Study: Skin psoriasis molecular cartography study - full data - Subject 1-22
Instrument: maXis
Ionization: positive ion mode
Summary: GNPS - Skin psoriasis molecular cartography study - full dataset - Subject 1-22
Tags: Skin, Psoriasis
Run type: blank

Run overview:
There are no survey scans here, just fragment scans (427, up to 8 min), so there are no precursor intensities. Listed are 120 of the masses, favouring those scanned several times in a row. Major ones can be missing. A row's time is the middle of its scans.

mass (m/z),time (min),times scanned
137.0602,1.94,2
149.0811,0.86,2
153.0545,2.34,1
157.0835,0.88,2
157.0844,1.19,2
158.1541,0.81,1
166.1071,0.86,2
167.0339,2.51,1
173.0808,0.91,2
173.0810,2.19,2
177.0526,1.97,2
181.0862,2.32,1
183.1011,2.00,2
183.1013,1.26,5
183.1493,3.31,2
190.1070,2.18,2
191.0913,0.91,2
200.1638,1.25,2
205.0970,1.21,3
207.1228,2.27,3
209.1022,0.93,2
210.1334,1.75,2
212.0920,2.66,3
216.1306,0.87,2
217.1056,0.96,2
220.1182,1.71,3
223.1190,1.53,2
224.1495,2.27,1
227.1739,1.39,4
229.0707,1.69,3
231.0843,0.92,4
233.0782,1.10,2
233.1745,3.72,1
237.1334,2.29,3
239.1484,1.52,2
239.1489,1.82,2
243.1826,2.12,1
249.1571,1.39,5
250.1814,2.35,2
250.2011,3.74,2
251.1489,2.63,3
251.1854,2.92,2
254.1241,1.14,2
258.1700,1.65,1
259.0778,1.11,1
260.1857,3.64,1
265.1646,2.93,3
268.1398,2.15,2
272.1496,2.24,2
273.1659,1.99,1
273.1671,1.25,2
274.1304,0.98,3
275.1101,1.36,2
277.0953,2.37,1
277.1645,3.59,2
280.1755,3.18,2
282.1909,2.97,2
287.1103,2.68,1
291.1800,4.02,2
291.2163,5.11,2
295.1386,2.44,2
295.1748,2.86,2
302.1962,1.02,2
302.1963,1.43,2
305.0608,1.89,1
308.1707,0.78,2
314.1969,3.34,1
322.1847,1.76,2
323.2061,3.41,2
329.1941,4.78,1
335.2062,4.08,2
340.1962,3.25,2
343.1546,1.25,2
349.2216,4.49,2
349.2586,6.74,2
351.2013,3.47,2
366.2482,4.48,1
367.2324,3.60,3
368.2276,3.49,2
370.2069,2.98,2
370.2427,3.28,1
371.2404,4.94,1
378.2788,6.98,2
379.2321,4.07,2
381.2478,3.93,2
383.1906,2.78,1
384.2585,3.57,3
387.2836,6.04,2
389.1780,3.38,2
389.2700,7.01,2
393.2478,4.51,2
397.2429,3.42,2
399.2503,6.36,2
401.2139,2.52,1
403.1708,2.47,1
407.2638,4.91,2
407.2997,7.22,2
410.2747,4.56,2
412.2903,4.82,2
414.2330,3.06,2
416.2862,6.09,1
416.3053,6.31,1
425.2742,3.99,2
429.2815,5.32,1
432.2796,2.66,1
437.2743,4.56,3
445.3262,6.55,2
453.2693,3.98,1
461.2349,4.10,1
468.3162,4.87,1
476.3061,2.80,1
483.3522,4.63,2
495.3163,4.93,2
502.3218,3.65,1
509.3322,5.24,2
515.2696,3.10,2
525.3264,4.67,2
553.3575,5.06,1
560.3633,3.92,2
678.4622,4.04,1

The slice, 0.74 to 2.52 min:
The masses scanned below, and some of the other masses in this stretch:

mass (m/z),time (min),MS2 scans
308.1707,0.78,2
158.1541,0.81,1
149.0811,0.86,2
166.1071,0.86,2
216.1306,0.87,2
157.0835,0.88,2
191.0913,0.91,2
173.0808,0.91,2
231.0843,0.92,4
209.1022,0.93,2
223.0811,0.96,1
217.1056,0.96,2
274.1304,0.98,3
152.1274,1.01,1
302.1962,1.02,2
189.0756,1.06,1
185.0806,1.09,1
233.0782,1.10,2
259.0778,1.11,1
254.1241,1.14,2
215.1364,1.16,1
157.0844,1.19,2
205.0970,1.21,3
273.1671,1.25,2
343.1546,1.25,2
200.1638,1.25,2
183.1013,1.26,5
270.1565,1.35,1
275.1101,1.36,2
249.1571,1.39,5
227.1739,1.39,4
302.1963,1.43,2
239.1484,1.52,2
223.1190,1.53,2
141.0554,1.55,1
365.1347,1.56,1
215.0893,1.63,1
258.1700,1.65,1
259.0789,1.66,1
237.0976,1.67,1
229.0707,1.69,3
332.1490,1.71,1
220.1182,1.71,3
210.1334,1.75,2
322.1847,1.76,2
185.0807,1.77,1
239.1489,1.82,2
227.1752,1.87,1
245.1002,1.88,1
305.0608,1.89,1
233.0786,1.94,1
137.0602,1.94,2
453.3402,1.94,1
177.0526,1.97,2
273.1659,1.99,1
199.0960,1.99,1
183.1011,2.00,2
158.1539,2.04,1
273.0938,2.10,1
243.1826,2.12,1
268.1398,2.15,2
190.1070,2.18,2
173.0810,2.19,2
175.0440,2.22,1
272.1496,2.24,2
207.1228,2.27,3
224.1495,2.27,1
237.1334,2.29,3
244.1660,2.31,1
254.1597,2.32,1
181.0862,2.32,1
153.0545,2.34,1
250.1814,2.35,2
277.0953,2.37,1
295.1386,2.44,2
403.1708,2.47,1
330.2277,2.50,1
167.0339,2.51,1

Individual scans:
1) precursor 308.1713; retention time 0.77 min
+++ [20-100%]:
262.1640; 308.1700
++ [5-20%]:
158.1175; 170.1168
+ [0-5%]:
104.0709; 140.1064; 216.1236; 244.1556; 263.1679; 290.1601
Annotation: Likely formula C13H25NO7 ([M+H]+, ion C13H26NO7+). (p = 0.99). Likely class: Carboxylic acids and derivatives.
Annotated peaks:
  308.1700: C13H26NO7+ (precursor)
  290.1601: C13H24NO6+ (H2O lost)
  262.1640: C12H24NO5+ (CH2O2 lost)
  244.1556: C12H22NO4+ (CH2O2 + H2O lost)
  216.1236: C10H18NO4+ (C3H8O3 lost)
  170.1168: C9H16NO2+
  158.1175: C8H16NO2+
  140.1064: C8H14NO+
  104.0709: C4H10NO2+
Candidates for C13H25NO7 [M+H]+, with the chance of each:
  O=C(O)CCCCCCC(NCC(O)C(O)CO)C(=O)O (in silico) 22%
  other 78%

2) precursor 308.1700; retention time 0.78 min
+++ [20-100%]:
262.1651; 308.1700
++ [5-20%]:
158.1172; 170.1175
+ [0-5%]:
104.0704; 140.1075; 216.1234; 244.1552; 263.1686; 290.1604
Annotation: Likely formula C13H25NO7 ([M+H]+, ion C13H26NO7+). (p = 0.99). Likely class: Carboxylic acids and derivatives.
Annotated peaks:
  308.1700: C13H26NO7+ (precursor)
  290.1604: C13H24NO6+ (H2O lost)
  262.1651: C12H24NO5+ (CH2O2 lost)
  244.1552: C12H22NO4+ (CH2O2 + H2O lost)
  216.1234: C10H18NO4+ (C3H8O3 lost)
  170.1175: C9H16NO2+
  158.1172: C8H16NO2+
  140.1075: C8H14NO+
  104.0704: C4H10NO2+
Candidates for C13H25NO7 [M+H]+, with the chance of each:
  O=C(O)CCCCCCC(NCC(O)C(O)CO)C(=O)O (in silico) 22%
  other 78%

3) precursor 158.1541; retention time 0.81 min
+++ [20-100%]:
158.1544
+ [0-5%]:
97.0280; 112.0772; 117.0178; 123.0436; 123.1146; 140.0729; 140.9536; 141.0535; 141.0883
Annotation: Best ion formula, uncertain: C9H20NO+. This spectrum alone may not be enough to confirm it.

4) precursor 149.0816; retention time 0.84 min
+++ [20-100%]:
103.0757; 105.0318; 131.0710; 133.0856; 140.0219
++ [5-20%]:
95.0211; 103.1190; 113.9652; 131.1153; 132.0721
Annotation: Likely formula C6H12O4 ([M+H]+, ion C6H13O4+). (p = 0.95).
Annotated peaks:
  131.0710: C6H11O3+ (H2O lost)
  103.0757: C5H11O2+ (CH2O2 lost)
Candidates for C6H12O4 [M+H]+, with the chance of each:
  Pantoic acid, CC(C)(CO)C(O)C(=O)O 27%
  Glycerol 1-propanoate, CCC(=O)OCC(O)CO 5%
  3-hydroxypropyl 2-hydroxypropanoate, CC(O)C(=O)OCCCO 3%
  other 65%

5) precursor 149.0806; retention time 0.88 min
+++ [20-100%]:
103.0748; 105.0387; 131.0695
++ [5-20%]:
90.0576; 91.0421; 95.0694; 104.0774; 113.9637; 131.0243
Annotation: Likely formula C6H12O4 ([M+H]+, ion C6H13O4+). (p = 0.93).
Annotated peaks:
  131.0695: C6H11O3+ (H2O lost)
  103.0748: C5H11O2+ (CH2O2 lost)
Candidates for C6H12O4 [M+H]+, with the chance of each:
  Glycerol 1-propanoate, CCC(=O)OCC(O)CO 16%
  other 84%

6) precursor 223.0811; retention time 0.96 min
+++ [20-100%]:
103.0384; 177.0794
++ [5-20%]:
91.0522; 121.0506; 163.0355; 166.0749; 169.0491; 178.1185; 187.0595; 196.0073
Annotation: Likely formula C8H14O7 ([M+H]+, ion C8H15O7+). (p = 0.75).
Annotated peaks:
  187.0595: C8H11O5+ (2 H2O lost)
  169.0491: C8H9O4+ (3 H2O lost)
  121.0506: C4H9O4+
  103.0384: C4H7O3+

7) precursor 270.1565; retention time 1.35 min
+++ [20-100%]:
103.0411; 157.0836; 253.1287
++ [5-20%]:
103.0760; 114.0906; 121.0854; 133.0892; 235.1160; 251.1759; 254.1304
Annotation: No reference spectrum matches. No confident formula. Precursor loses NH3 to 253.1287. By mass alone: 121.0854 C5H13O3+, 103.0760 C5H11O2+.

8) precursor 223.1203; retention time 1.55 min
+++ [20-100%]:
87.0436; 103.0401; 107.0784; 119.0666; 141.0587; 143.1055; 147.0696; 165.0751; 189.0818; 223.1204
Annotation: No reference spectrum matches. No confident formula. By mass alone: 87.0436 C4H7O2+.

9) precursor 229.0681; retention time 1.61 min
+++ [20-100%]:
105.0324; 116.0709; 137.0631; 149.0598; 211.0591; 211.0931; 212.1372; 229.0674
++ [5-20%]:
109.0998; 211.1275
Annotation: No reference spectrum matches. No confident formula.

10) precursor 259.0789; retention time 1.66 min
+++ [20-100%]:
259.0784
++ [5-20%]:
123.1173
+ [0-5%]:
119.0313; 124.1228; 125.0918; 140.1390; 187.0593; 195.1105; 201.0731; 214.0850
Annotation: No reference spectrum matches. Tentative formulas, best first: C15H15O2S+, score 0.17.

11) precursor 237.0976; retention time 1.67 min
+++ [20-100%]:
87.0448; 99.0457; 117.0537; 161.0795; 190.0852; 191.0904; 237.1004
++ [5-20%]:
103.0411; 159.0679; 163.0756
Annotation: Best ion formula, uncertain: C10H13N4O3+.

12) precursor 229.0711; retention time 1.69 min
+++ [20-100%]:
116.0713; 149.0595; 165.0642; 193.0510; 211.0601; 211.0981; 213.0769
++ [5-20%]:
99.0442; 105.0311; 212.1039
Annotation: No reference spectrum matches. Tentative formulas, best first: C11H9N4O2+, score 0.18. Precursor loses H2O to 211.0601, 2 H2O to 193.0510.

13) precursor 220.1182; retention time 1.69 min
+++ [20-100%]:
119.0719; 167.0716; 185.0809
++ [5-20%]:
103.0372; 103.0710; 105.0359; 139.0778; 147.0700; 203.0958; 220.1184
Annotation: Ion formula C9H18NO5+; adduct and structure open. (p = 0.91).
Annotated peaks:
  220.1184: C9H18NO5+ (precursor)
  185.0809: C9H13O4+ (H2O + NH3 lost)
  119.0719: C8H9N+•

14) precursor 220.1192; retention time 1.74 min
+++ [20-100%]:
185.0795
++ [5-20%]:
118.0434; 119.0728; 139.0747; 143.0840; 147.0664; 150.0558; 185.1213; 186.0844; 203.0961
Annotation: Best ion formula, uncertain: C9H18NO5+. A better scan would help confirm this. (p = 0.88).
Annotated peaks:
  185.0795: C9H13O4+ (H2O + NH3 lost)
  150.0558: C8H8NO2+
  139.0747: C8H11O2+
  119.0728: C8H9N+•

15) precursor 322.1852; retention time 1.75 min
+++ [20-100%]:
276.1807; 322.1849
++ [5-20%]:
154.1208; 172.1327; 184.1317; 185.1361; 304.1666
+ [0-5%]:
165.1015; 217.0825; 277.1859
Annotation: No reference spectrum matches. Tentative formulas, best first: C14H28NO7+, score 0.67. The first would be C14H27NO7 as [M+H]+. Assuming C14H28NO7+: assigned ions: 276.1807 C13H26NO5+, 184.1317 C10H18NO2+, 172.1327 C9H18NO2+. Precursor loses CH2O2 to 276.1807.

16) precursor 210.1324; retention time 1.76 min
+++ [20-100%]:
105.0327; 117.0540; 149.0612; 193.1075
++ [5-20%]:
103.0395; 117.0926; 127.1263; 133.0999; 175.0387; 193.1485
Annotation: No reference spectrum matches. No confident formula.

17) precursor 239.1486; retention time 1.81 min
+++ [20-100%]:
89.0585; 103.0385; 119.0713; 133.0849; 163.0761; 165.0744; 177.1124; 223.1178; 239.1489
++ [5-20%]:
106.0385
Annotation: Best ion formula, uncertain: C10H23O6+. (p = 0.59).
Annotated peaks:
  239.1489: C10H23O6+ (precursor)
  223.1178: C9H19O6+ (CH4 lost)
  177.1124: C8H17O4+ (C2H6O2 lost)
  165.0744: C6H13O5+ (C4H10O lost)
  133.0849: C6H13O3+
  119.0713: C5H11O3+
  103.0385: C4H7O3+
  89.0585: C4H9O2+
Candidates for C10H22O6 [M+H]+, with the chance of each:
  pentaethylene glycol, OCCOCCOCCOCCOCCO 15%
  COCC(COCC(CO)OC)OCCO 4%
  4-[2-[2-(2-hydroxyethoxy)ethoxy]ethoxy]butane-1,3-diol, OCCOCCOCCOCC(O)CCO 4%
  other 77%

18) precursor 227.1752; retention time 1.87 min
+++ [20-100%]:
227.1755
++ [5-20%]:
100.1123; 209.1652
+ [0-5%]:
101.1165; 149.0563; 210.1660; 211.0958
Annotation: Tentatively 1,8-diazacyclotetradecane-2,7-dione, O=C1CCCCC(=O)NCCCCCCN1 (C12H22N2O2, [M+H]+). A better scan would help confirm this. (p = 0.59).
Annotated peaks:
  227.1755: C12H23N2O2+ (precursor)
  209.1652: C12H21N2O+ (H2O lost)
  100.1123: C6H14N+
Candidates for C12H22N2O2 [M+H]+, with the chance of each:
  1,8-diazacyclotetradecane-2,7-dione, O=C1CCCCC(=O)NCCCCCCN1 59%
  other 41%

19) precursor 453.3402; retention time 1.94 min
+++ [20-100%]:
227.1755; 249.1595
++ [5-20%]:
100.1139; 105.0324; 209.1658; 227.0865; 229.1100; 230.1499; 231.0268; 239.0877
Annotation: Elutes with scan 18, and together they fit one molecule, C12H22N2O2, as [M+H]+ there and [2M+H]+ here. That would make the ion C24H45N4O4+.
Annotated peaks:
  249.1595: C14H21N2O2+
  230.1499: C10H20N3O3+
  227.1755: C12H23N2O2+
  227.0865: C18H11+
  209.1658: C12H21N2O+
  105.0324: C7H5O+

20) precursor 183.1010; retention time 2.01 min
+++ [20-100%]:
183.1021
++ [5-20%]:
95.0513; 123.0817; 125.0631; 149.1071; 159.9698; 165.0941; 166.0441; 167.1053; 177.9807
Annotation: Ion formula C10H15O3+; adduct and structure open.

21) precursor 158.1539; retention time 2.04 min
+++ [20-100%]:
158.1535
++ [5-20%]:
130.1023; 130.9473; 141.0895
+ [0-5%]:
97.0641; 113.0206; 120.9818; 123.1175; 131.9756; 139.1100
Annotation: Best ion formula, uncertain: C9H20NO+.

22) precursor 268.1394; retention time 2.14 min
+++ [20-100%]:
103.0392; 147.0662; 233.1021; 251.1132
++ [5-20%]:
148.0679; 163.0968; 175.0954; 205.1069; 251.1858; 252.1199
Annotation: Likely formula C10H18O7 ([M+NH4]+, ion C10H22NO7+). (p = 0.96). Likely class: Carboxylic acids and derivatives.
Annotated peaks:
  251.1132: C10H19O7+ (NH3 lost)
  233.1021: C10H17O6+ (H2O + NH3 lost)
  205.1069: C9H17O5+ (CH5NO2 lost)
  175.0954: C8H15O4+ (C2H7NO3 lost)
  163.0968: C7H15O4+
  147.0662: C6H11O4+
  103.0392: C4H7O3+

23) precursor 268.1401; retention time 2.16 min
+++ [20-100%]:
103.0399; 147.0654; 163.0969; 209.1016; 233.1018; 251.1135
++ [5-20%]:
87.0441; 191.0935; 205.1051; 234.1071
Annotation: Likely formula C10H18O7 ([M+NH4]+, ion C10H22NO7+). (p = 0.95). Likely class: Carboxylic acids and derivatives.
Annotated peaks:
  251.1135: C10H19O7+ (NH3 lost)
  233.1018: C10H17O6+ (H2O + NH3 lost)
  209.1016: C8H17O6+ (C2H5NO lost)
  163.0969: C7H15O4+
  147.0654: C6H11O4+
  103.0399: C4H7O3+
  87.0441: C4H7O2+

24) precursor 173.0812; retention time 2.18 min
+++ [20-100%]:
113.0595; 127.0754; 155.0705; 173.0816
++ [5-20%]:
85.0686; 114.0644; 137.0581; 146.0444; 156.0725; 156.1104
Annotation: Likely formula C8H12O4 ([M+H]+, ion C8H13O4+). A better scan would help confirm this. (p = 0.77).
Annotated peaks:
  173.0816: C8H13O4+ (precursor)
  155.0705: C8H11O3+ (H2O lost)
  127.0754: C7H11O2+ (CH2O2 lost)
  113.0595: C6H9O2+ (C2H4O2 lost)

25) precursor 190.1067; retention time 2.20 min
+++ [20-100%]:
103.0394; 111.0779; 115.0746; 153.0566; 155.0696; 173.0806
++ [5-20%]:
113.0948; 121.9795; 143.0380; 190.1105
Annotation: Elutes with scan 24, and together they fit one molecule, C8H12O4, as [M+H]+ there and [M+NH4]+ here. So this ion is probably C8H16NO4+.
Annotated peaks:
  173.0806: C8H13O4+ (NH3 lost)
  155.0696: C8H11O3+ (H2O + NH3 lost)
  115.0746: C6H11O2+ (C2H5NO2 lost)
  113.0948: C7H13O+ (CH3NO3 lost)
  103.0394: C4H7O3+ (C4H9NO lost)

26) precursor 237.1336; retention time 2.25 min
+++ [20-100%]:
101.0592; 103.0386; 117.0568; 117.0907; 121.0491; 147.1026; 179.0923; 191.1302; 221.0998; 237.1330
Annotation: Likely formula C10H20O6 ([M+H]+, ion C10H21O6+). (p = 0.94).
Annotated peaks:
  237.1330: C10H21O6+ (precursor)
  179.0923: C7H15O5+ (C3H6O lost)
  147.1026: C7H15O3+ (C3H6O3 lost)
  121.0491: C4H9O4+
  117.0907: C6H13O2+
  103.0386: C4H7O3+
  101.0592: C5H9O2+

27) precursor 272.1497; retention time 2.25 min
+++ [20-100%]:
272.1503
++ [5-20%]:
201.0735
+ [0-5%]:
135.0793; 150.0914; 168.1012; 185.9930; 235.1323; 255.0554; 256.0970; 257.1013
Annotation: Best ion formula, uncertain: C13H22NO5+. A better scan would help confirm this.

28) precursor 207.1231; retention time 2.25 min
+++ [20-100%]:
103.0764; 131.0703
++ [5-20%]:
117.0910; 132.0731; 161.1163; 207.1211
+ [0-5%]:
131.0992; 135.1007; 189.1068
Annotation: Ion formula C9H19O5+; adduct and structure open. (p = 1.00).
Annotated peaks:
  207.1211: C9H19O5+ (precursor)
  161.1163: C8H17O3+ (CH2O2 lost)
  131.0703: C6H11O3+ (C3H8O2 lost)
  117.0910: C6H13O2+ (C3H6O3 lost)
  103.0764: C5H11O2+

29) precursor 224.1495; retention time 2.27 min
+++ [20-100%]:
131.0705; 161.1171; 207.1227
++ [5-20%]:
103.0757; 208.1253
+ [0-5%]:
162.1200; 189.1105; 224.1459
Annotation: Likely formula C9H18O5 ([M+NH4]+, ion C9H22NO5+). (p = 0.99).
Annotated peaks:
  207.1227: C9H19O5+ (NH3 lost)
  189.1105: C9H17O4+ (H2O + NH3 lost)
  161.1171: C8H17O3+ (CH5NO2 lost)
  131.0705: C6H11O3+
  103.0757: C5H11O2+

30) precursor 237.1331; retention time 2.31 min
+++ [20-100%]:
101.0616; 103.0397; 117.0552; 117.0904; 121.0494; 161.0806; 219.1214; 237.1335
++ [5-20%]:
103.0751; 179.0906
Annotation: Ion formula C10H21O6+; adduct and structure open. (p = 1.00).
Annotated peaks:
  237.1335: C10H21O6+ (precursor)
  219.1214: C10H19O5+ (H2O lost)
  179.0906: C7H15O5+ (C3H6O lost)
  161.0806: C7H13O4+ (C3H8O2 lost)
  121.0494: C4H9O4+
  117.0904: C6H13O2+
  117.0552: C5H9O3+
  103.0751: C5H11O2+
  103.0397: C4H7O3+

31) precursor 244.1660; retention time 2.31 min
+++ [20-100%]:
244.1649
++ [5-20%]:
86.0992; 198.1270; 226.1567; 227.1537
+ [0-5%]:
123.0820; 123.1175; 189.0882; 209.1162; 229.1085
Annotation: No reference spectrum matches. No confident formula. Precursor loses H2O to 226.1567. By mass alone: 123.1175 C9H15+.

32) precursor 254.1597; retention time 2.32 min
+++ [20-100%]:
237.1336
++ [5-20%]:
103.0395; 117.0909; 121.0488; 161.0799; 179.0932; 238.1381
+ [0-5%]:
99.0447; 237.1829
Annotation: Elutes with scan 26, and together they fit one molecule, C10H20O6, as [M+H]+ there and [M+NH4]+ here. The ion is then C10H24NO6+.
Annotated peaks:
  237.1336: C10H21O6+ (NH3 lost)
  161.0799: C7H13O4+
  121.0488: C4H9O4+
  117.0909: C6H13O2+
  103.0395: C4H7O3+

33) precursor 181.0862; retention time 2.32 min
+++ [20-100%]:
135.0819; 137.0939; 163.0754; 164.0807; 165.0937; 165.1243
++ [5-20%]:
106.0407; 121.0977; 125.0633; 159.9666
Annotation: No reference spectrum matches. No confident formula. Precursor loses H2O to 163.0754, CH2O2 to 135.0819.

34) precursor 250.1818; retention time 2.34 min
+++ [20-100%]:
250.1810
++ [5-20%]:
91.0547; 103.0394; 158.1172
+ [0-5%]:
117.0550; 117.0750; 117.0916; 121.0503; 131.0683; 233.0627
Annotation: Best ion formula, uncertain: C15H24NO2+. A better scan would help confirm this.

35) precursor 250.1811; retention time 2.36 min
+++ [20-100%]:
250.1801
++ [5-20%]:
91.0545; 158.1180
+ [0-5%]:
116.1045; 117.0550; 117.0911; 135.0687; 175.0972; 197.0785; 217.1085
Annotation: Likely formula C15H23NO2 ([M+H]+, ion C15H24NO2+). (p = 0.81).
Annotated peaks:
  250.1801: C15H24NO2+ (precursor)
  158.1180: C8H16NO2+ (C7H8 lost)
  135.0687: C8H9NO+•
  117.0911: C6H13O2+
  91.0545: C7H7+

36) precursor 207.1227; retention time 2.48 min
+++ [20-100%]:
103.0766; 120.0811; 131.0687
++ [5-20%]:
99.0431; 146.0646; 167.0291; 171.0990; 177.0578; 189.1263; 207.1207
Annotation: This mass peaks at the same time as that of scan 29, and the two masses fit one molecule, C9H18O5, as [M+NH4]+ there and [M+H]+ here. From this scan alone: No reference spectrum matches. No confident formula. By mass alone: 120.0811 C8H10N+. Often a marker: 120.0811 (phenylalanine immonium); isomers are possible.

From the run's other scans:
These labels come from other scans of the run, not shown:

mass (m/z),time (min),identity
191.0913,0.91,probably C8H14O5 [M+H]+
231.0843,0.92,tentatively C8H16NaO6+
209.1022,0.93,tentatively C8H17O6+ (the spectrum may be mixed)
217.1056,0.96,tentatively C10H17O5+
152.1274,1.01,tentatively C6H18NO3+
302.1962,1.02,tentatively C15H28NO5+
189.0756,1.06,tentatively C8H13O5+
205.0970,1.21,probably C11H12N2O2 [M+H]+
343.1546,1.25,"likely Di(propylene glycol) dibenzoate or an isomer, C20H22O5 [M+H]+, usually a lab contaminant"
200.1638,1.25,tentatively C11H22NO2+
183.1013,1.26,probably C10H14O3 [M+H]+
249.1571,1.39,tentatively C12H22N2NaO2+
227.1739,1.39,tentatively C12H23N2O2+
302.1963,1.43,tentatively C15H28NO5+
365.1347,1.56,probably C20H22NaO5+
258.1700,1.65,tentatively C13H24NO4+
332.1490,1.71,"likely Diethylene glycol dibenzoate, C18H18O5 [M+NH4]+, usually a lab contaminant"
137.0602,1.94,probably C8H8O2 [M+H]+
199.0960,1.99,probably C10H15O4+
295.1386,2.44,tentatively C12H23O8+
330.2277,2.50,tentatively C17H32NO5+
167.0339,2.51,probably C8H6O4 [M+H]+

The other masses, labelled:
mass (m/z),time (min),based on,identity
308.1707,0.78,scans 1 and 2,probably C13H25NO7 [M+H]+
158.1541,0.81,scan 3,tentatively C9H20NO+
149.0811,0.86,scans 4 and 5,probably C6H12O4 [M+H]+
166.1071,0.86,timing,probably [M+NH4]+ of the molecule that gives 149.0811 (C6H12O4)
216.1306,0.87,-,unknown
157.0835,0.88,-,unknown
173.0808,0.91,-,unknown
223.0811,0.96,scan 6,probably C8H14O7 [M+H]+
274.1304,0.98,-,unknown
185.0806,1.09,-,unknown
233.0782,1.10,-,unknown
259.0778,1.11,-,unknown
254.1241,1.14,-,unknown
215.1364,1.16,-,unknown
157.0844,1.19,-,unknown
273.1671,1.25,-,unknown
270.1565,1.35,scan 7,unknown
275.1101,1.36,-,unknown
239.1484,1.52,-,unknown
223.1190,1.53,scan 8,unknown
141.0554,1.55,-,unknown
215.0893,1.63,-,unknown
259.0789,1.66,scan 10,unknown
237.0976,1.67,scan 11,tentatively C10H13N4O3+
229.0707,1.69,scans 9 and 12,unknown
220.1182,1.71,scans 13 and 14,C9H18NO5+
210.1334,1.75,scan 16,unknown
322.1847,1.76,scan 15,unknown
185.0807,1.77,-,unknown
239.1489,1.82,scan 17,tentatively C10H23O6+
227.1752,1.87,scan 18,"tentatively 1,8-diazacyclotetradecane-2,7-dione, C12H22N2O2 [M+H]+, usually a lab contaminant"
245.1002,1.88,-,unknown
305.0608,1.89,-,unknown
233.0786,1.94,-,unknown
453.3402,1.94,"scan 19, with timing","probably [2M+H]+ of the molecule that gives 227.1752 (tentatively 1,8-diazacyclotetradecane-2,7-dione), usually a lab contaminant"
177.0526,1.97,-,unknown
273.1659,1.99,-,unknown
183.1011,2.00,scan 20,probably C10H15O3+
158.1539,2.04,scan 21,tentatively C9H20NO+
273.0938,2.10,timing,probably [M+Na]+ of the molecule that gives 268.1398 (C10H18O7)
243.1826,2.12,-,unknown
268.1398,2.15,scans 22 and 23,probably C10H18O7 [M+NH4]+
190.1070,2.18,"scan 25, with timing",probably [M+NH4]+ of the molecule that gives 173.0810 (C8H12O4)
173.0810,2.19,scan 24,probably C8H12O4 [M+H]+
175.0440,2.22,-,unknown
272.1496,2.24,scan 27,tentatively C13H22NO5+
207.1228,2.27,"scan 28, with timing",probably [M+H]+ of the molecule that gives 224.1495 (C9H18O5)
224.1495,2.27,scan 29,probably C9H18O5 [M+NH4]+
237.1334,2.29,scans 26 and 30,probably C10H20O6 [M+H]+
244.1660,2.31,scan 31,unknown
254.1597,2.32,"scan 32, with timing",probably [M+NH4]+ of the molecule that gives 237.1334 (C10H20O6)
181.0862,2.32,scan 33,unknown
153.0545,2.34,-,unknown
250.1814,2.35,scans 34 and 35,probably C15H23NO2 [M+H]+
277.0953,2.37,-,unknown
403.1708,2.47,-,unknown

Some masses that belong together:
- At 0.86 min, 2 masses probably come from one molecule, C6H12O4: 149.0811 [M+H]+ and 166.1071 [M+NH4]+.
- At 1.87 min, 2 masses probably come from one molecule, tentatively 1,8-diazacyclotetradecane-2,7-dione (C12H22N2O2), usually a lab contaminant: 227.1752 [M+H]+ and 453.3402 [2M+H]+.
- At 2.15 min, 2 masses probably come from one molecule, C10H18O7: 268.1398 [M+NH4]+ and 273.0938 [M+Na]+.
- At 2.19 min, 2 masses probably come from one molecule, C8H12O4: 173.0810 [M+H]+ and 190.1070 [M+NH4]+.
- At 2.27 min, 2 masses probably come from one molecule, C9H18O5: 224.1495 [M+NH4]+ and 207.1228 [M+H]+.
- At 2.29 min, 2 masses probably come from one molecule, C10H20O6: 237.1334 [M+H]+ and 254.1597 [M+NH4]+.